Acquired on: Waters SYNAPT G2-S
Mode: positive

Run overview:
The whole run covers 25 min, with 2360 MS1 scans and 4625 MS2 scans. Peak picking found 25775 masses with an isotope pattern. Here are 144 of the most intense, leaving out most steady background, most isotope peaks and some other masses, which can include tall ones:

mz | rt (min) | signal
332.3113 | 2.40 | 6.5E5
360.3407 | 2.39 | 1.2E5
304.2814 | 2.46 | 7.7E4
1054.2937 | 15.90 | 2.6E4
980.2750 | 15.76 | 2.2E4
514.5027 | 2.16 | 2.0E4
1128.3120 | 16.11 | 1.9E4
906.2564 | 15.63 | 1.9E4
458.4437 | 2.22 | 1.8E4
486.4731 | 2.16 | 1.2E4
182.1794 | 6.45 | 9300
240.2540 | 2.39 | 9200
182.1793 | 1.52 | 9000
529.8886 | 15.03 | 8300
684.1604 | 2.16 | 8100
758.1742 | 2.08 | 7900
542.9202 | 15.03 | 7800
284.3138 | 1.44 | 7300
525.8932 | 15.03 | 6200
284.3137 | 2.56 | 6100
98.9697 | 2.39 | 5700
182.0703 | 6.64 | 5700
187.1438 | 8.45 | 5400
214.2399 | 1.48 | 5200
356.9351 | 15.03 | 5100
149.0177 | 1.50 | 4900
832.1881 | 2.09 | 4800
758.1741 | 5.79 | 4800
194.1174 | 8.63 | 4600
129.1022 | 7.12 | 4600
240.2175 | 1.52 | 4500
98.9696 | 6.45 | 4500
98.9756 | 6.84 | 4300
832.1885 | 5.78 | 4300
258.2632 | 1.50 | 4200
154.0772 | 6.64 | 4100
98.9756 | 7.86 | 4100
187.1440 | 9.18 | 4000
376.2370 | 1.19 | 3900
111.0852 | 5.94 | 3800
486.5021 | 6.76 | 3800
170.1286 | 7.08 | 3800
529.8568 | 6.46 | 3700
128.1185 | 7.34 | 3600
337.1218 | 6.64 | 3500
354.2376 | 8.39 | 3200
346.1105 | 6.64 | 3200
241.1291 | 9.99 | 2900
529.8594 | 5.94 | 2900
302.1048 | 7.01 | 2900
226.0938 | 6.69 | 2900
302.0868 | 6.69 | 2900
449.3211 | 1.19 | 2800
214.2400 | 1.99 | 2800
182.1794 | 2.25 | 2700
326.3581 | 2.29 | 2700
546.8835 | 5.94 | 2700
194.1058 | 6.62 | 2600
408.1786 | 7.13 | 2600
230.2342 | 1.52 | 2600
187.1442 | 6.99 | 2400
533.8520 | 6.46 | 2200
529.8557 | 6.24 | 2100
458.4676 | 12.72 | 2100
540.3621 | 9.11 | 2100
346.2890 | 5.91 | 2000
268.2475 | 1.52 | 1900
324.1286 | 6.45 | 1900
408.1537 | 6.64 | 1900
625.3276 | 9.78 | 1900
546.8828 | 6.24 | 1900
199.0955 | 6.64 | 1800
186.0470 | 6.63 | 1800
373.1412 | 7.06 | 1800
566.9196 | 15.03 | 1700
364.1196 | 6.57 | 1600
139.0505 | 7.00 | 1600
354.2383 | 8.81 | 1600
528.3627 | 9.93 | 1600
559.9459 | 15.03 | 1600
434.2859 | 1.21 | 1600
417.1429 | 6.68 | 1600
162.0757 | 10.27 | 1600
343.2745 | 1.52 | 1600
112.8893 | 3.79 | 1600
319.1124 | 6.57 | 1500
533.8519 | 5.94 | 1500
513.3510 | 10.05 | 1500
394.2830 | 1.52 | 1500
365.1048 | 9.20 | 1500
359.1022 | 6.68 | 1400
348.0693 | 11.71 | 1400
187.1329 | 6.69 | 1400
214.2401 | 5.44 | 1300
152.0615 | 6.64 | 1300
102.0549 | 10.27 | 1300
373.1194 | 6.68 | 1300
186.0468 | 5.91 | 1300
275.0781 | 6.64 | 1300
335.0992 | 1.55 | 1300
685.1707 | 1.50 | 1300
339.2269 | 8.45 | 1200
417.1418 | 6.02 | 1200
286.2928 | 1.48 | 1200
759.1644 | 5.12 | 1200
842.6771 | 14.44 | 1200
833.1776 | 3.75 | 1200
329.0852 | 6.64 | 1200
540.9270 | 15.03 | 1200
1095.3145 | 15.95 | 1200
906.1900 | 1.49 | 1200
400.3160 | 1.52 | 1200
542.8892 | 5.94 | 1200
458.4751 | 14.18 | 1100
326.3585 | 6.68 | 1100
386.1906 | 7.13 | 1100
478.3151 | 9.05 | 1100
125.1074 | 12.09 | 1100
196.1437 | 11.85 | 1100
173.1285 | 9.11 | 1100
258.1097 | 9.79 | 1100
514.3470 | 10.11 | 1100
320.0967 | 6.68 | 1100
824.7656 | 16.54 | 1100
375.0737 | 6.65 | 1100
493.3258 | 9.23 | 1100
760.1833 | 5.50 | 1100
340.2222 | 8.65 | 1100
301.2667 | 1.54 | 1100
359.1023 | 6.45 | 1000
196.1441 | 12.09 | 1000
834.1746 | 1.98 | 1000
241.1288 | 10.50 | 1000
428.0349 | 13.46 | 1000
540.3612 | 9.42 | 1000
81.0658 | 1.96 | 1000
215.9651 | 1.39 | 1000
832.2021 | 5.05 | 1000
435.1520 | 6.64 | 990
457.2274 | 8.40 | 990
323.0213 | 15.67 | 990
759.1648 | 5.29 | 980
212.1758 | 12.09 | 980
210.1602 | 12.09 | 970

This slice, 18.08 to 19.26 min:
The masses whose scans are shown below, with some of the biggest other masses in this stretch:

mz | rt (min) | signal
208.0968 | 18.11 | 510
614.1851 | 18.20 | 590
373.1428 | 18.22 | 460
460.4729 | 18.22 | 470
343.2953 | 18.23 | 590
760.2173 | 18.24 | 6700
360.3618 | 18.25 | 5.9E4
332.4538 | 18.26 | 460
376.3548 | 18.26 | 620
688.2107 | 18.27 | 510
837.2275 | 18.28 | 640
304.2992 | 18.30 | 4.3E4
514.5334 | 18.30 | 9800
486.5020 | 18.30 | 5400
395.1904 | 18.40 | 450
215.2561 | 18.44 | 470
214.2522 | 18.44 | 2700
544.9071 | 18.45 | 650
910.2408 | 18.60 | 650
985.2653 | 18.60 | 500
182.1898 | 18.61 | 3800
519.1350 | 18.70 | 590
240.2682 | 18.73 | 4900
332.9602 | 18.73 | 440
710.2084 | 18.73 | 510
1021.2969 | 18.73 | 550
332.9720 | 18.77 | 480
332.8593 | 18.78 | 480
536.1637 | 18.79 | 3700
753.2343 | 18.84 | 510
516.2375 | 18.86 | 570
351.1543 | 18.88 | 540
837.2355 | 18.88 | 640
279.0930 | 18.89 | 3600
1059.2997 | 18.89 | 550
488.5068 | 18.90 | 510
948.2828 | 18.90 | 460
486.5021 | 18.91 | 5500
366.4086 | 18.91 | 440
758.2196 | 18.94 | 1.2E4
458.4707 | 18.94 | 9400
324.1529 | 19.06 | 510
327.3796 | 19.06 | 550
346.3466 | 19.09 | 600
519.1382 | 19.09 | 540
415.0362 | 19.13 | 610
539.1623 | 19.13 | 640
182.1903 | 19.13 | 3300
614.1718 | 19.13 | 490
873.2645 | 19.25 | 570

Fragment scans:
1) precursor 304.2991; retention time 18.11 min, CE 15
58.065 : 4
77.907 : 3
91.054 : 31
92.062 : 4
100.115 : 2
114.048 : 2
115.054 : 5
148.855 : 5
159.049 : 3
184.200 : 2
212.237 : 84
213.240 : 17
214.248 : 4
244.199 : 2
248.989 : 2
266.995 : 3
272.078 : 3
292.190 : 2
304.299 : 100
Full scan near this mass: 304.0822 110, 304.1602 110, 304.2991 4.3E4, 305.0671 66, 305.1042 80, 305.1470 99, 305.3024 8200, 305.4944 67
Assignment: [M]+ of C21H38N; probably Benzododecinium, CCCCCCCCCCCC[N+](C)(C)Cc1ccccc1 or a near isomer. (p = 0.88). Likely class: Benzene and substituted derivatives. A better scan would help confirm this.
Assigned peaks:
- 58.065 = C3H8N+
- 91.054 = C7H7+
- 212.237 = C14H30N+ (loss of C7H8)
- 304.299 = C21H38N+ precursor

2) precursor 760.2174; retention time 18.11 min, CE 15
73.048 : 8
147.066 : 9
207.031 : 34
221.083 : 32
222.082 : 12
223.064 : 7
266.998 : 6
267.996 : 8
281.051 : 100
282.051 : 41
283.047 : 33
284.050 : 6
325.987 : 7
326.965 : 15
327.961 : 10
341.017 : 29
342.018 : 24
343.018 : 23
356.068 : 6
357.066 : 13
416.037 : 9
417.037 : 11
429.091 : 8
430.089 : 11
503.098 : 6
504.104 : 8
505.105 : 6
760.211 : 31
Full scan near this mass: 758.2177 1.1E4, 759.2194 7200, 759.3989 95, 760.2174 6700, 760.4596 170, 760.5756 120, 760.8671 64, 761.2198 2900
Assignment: Reads as siloxane background ion. (p = 0.95)

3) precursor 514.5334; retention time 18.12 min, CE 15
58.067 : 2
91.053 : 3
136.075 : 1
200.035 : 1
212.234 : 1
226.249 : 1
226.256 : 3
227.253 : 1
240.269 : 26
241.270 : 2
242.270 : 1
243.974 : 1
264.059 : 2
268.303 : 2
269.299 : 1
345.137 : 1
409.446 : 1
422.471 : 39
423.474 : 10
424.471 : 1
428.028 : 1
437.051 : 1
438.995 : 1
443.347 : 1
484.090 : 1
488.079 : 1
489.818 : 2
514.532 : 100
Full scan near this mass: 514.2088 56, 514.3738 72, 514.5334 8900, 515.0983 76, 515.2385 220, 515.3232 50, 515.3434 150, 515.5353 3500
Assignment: Ranked ion formulas (unconfirmed): C36H68N+, score 0.62. Assuming C36H68N+: assigned ions: 422.471 C29H60N+, 240.269 C16H34N+, 91.053 C7H7+.

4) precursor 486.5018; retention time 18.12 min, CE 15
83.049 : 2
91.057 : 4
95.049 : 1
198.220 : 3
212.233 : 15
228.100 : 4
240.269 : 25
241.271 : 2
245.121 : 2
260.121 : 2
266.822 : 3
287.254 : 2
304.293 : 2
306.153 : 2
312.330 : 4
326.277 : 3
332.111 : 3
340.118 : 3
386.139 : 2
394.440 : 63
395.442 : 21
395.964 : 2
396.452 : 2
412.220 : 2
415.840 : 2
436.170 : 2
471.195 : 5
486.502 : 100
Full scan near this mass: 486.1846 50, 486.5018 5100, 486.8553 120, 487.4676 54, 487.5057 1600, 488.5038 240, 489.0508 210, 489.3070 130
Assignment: Tentative composition C34H64N+. A better scan would help confirm this. (p = 0.72).
Ranked candidates for C34H64N [M]+:
- benzyl-dimethyl-pentacosylazanium, CCCCCCCCCCCCCCCCCCCCCCCCC[N+](C)(C)Cc1ccccc1, p=11%
- benzyl-tri(nonyl)azanium, CCCCCCCCC[N+](CCCCCCCCC)(CCCCCCCCC)Cc1ccccc1, p=4%
- not listed, p=85%
Assigned peaks:
- 198.220 = C13H28N+
- 240.269 = C16H34N+
- 394.440 = C27H56N+ (loss of C7H8)
- 486.502 = C34H64N+ precursor

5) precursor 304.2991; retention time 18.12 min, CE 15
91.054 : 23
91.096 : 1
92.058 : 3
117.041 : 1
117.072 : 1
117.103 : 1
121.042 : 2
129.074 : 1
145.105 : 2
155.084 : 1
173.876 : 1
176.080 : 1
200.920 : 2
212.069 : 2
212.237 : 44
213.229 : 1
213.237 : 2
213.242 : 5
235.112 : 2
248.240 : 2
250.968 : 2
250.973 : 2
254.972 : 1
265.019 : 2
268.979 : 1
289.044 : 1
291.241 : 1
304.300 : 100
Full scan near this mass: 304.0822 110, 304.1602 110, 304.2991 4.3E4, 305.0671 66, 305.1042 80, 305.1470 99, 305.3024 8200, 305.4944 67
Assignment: [M]+ of C21H38N; probably Benzododecinium, CCCCCCCCCCCC[N+](C)(C)Cc1ccccc1 or a near isomer. (p = 0.88). Likely class: Benzene and substituted derivatives. A better scan would help confirm this.
Assigned peaks:
- 91.054 = C7H7+
- 212.237 = C14H30N+ (loss of C7H8)
- 304.300 = C21H38N+ precursor

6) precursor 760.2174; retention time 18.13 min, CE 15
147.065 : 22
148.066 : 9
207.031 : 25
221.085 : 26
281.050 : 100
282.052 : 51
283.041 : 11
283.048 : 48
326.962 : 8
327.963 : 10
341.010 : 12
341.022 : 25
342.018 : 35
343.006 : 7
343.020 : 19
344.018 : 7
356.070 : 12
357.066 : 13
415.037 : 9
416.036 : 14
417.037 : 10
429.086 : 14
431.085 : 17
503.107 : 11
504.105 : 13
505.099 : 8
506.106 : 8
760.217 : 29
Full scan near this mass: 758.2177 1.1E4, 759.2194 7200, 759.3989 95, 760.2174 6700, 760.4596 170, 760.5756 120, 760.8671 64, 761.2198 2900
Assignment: Reads as siloxane background ion. A better scan would help confirm this. (p = 0.93)

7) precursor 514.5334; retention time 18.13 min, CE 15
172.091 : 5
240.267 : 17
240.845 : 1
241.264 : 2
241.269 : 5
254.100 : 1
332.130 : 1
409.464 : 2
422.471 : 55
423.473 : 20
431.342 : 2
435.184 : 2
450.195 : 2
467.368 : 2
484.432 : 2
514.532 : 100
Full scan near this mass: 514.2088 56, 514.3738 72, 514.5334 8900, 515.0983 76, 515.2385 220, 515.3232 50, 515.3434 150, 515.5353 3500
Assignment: Tentatively benzyl-methyl-di(tetradecyl)azanium, CCCCCCCCCCCCCC[N+](C)(CCCCCCCCCCCCCC)Cc1ccccc1 or a related isomer (C36H68N, [M]+). (p = 0.51). Likely class: Benzene and substituted derivatives.
Ranked candidates for C36H68N [M]+:
- benzyl-methyl-di(tetradecyl)azanium, CCCCCCCCCCCCCC[N+](C)(CCCCCCCCCCCCCC)Cc1ccccc1, p=37%
- CCCCCCCCCCCCCCC[N+](C)(CCCCCCCCCCCCC)Cc1ccccc1 (in silico), p=5%
- not listed, p=58%
Assigned peaks:
- 240.267 = C16H34N+
- 422.471 = C29H60N+ (loss of C7H8)
- 514.532 = C36H68N+ precursor

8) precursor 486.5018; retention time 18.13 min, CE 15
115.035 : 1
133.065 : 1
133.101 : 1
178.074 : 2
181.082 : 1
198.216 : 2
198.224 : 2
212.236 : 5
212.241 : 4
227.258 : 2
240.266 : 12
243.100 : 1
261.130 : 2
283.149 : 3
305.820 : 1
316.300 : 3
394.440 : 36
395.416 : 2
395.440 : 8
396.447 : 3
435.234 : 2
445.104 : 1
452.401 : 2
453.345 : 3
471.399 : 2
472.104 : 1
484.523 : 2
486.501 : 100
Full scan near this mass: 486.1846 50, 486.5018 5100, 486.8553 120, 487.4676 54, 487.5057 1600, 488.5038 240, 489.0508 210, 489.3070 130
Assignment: C34H64N+; most likely C34H64N as [M]+. No structure assigned. (p = 0.74).
Ranked candidates for C34H64N [M]+:
- benzyl-dimethyl-pentacosylazanium, CCCCCCCCCCCCCCCCCCCCCCCCC[N+](C)(C)Cc1ccccc1, p=18%
- benzyl-tri(nonyl)azanium, CCCCCCCCC[N+](CCCCCCCCC)(CCCCCCCCC)Cc1ccccc1, p=6%
- benzyl-methyl-di(tridecyl)azanium, CCCCCCCCCCCCC[N+](C)(CCCCCCCCCCCCC)Cc1ccccc1, p=4%
- not listed, p=72%
Assigned peaks:
- 212.236 = C14H30N+
- 240.266 = C16H34N+
- 316.300 = C22H38N+ (loss of C12H26)
- 394.440 = C27H56N+ (loss of C7H8)
- 486.501 = C34H64N+ precursor

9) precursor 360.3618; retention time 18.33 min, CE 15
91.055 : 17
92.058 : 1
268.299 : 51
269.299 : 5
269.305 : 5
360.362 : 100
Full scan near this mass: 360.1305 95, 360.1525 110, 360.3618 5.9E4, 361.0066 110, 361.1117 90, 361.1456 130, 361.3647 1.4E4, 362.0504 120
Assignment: [M]+ of C25H46N; probably Cetalkonium, CCCCCCCCCCCCCCCC[N+](C)(C)Cc1ccccc1 or a near isomer. (p = 0.79). Likely class: Benzene and substituted derivatives.
Assigned peaks:
- 91.055 = C7H7+
- 268.299 = C18H38N+ (loss of C7H8)
- 360.362 = C25H46N+ precursor

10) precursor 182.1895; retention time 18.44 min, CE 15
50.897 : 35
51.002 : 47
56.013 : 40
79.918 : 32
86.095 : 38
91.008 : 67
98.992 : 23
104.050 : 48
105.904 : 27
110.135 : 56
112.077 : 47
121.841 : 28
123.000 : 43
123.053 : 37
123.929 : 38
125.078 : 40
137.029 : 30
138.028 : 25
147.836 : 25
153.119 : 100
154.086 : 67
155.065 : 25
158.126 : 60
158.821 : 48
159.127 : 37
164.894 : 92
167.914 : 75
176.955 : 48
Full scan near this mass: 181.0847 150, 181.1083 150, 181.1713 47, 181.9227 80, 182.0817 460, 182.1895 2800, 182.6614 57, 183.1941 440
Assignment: Tentative composition C12H24N+. Much of the strong signal is not assigned to this ion.

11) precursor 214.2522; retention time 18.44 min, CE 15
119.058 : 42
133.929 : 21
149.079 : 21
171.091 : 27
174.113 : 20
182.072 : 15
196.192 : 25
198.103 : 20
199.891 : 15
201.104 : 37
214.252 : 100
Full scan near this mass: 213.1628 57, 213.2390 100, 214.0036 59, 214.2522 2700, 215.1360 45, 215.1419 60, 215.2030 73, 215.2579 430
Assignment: Tentative composition C14H32N+. Much of the strong signal is not assigned to this ion.

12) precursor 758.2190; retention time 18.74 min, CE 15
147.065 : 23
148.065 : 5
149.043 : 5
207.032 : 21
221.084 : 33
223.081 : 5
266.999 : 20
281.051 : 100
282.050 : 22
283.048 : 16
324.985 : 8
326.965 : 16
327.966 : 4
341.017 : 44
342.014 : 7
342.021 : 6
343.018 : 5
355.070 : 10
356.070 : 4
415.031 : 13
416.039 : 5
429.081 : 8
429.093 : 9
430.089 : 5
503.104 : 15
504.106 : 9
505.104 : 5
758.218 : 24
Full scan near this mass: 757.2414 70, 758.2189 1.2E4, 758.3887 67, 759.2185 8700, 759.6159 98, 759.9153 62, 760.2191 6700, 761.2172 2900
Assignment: Reads as siloxane background ion. (p = 0.95)

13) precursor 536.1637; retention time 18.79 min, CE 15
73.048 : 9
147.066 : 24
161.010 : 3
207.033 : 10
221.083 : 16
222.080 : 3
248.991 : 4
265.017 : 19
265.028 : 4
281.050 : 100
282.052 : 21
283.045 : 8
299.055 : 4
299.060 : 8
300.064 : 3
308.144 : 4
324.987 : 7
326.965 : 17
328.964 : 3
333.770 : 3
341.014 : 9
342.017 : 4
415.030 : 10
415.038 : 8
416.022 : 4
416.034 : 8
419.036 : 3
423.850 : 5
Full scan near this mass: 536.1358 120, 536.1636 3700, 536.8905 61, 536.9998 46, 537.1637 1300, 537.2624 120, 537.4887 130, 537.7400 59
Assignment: Reads as siloxane background ion. (p = 0.95)

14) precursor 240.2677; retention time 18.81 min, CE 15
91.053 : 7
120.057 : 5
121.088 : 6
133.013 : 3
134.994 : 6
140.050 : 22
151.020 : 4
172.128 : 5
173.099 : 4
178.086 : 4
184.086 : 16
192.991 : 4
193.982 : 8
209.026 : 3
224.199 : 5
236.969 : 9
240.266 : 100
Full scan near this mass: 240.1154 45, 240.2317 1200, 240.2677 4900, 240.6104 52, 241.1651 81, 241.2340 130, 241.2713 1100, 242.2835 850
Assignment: Tentative composition C16H34N+. Possibly formed in the source.

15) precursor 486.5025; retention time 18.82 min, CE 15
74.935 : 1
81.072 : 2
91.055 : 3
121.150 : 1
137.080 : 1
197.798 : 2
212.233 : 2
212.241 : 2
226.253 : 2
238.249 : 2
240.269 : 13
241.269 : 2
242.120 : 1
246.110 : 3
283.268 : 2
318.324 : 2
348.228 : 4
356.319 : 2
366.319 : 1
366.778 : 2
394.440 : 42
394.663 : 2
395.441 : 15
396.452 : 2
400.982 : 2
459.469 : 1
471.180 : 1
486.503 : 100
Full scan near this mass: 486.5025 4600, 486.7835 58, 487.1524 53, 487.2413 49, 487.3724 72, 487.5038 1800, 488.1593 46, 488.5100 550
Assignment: C34H64N+; most likely C34H64N as [M]+. No structure assigned. (p = 0.74).
Ranked candidates for C34H64N [M]+:
- benzyl-dimethyl-pentacosylazanium, CCCCCCCCCCCCCCCCCCCCCCCCC[N+](C)(C)Cc1ccccc1, p=18%
- benzyl-methyl-di(tridecyl)azanium, CCCCCCCCCCCCC[N+](C)(CCCCCCCCCCCCC)Cc1ccccc1, p=12%
- benzyl-tri(nonyl)azanium, CCCCCCCCC[N+](CCCCCCCCC)(CCCCCCCCC)Cc1ccccc1, p=8%
- benzyl-diethyl-tricosylazanium, CCCCCCCCCCCCCCCCCCCCCCC[N+](CC)(CC)Cc1ccccc1, p=3%
- not listed, p=59%
Assigned peaks:
- 91.055 = C7H7+
- 226.253 = C15H32N+
- 240.269 = C16H34N+
- 394.440 = C27H56N+ (loss of C7H8)
- 486.503 = C34H64N+ precursor

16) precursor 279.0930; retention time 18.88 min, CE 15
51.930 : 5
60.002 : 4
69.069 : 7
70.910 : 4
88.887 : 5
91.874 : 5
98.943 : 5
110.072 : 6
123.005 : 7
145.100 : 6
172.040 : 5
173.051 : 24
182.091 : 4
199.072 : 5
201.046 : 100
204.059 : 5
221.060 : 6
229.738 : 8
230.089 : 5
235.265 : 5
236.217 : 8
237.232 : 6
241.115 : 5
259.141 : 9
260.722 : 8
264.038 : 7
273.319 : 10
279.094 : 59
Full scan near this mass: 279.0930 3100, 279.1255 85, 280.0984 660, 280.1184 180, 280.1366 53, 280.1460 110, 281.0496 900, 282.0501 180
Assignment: Tentatively Triphenylphosphine oxide, O=P(c1ccccc1)(c1ccccc1)c1ccccc1 (C18H15OP, [M+H]+). (p = 0.62). Likely class: Benzene and substituted derivatives.
Ranked candidates for C18H15OP [M+H]+:
- Triphenylphosphine oxide, O=P(c1ccccc1)(c1ccccc1)c1ccccc1, p=62%
- not listed, p=38%
Assigned peaks:
- 201.046 = C12H10OP+ (loss of C6H6)
- 279.094 = C18H16OP+ precursor

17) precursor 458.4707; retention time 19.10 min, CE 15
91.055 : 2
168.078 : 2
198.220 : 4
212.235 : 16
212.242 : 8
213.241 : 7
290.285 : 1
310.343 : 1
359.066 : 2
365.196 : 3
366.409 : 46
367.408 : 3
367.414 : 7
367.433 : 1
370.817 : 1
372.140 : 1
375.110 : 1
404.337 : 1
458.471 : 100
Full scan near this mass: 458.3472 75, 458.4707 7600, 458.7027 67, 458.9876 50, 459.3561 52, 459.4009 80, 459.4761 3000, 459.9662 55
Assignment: [M]+ of C32H60N; probably benzyl-didodecyl-methylazanium, CCCCCCCCCCCC[N+](C)(CCCCCCCCCCCC)Cc1ccccc1 or a near isomer. (p = 0.72). Likely class: Benzene and substituted derivatives.
Assigned peaks:
- 198.220 = C13H28N+
- 212.235 = C14H30N+
- 366.409 = C25H52N+ (loss of C7H8)
- 458.471 = C32H60N+ precursor

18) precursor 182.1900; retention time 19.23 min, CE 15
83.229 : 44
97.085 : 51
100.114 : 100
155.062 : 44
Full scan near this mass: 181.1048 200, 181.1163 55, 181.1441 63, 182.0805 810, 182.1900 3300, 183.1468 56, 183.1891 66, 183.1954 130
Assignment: Tentative composition C12H24N+. Much of the strong signal is not assigned to this ion.

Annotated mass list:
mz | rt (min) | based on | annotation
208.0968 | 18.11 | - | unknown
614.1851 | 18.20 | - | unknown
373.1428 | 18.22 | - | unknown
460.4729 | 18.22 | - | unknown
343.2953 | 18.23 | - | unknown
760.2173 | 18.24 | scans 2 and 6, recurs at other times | probably a siloxane background ion (perhaps background, or a peak's tail)
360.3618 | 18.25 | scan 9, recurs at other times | likely Cetalkonium or an isomer, C25H46N [M]+, usually a lab contaminant (perhaps background, or a peak's tail)
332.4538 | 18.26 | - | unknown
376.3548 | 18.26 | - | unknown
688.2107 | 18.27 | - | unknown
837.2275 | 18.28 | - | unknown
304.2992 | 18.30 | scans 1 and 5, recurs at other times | likely Benzododecinium or an isomer, C21H38N [M]+, usually a lab contaminant (perhaps background, or a peak's tail)
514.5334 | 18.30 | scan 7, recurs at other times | tentatively benzyl-methyl-di(tetradecyl)azanium or an isomer, C36H68N [M]+, usually a lab contaminant (perhaps background, or a peak's tail)
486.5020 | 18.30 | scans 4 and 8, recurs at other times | probably C34H64N [M]+ (perhaps background, or a peak's tail)
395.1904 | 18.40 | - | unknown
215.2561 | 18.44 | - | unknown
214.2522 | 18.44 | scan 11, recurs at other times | tentatively C14H32N+ (the spectrum may be mixed) (perhaps background, or a peak's tail)
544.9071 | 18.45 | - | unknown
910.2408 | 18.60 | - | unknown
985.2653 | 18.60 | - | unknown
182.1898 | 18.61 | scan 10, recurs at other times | tentatively C12H24N+ (the spectrum may be mixed) (perhaps background, or a peak's tail)
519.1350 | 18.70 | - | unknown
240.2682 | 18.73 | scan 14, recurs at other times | tentatively C16H34N+ (perhaps background, or a peak's tail)
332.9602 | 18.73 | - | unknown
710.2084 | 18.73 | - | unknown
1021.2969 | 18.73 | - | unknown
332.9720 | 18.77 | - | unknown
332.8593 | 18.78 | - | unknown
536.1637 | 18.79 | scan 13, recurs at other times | probably a siloxane background ion (perhaps background, or a peak's tail)
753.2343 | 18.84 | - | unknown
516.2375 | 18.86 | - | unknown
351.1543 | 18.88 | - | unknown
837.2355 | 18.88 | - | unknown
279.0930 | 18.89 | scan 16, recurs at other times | tentatively Triphenylphosphine oxide, C18H15OP [M+H]+, usually a lab contaminant (perhaps background, or a peak's tail)
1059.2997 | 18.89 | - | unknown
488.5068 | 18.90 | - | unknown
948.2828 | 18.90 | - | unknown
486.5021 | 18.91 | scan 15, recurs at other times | probably C34H64N [M]+ (perhaps background, or a peak's tail)
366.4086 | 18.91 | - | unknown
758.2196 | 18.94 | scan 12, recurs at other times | probably a siloxane background ion (perhaps background, or a peak's tail)
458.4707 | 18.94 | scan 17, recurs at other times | likely benzyl-didodecyl-methylazanium or an isomer, C32H60N [M]+, usually a lab contaminant (perhaps background, or a peak's tail)
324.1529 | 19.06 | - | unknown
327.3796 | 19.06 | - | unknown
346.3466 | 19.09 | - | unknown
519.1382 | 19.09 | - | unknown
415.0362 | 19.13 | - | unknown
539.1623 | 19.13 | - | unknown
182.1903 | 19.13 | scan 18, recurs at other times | tentatively C12H24N+ (the spectrum may be mixed) (perhaps background, or a peak's tail)
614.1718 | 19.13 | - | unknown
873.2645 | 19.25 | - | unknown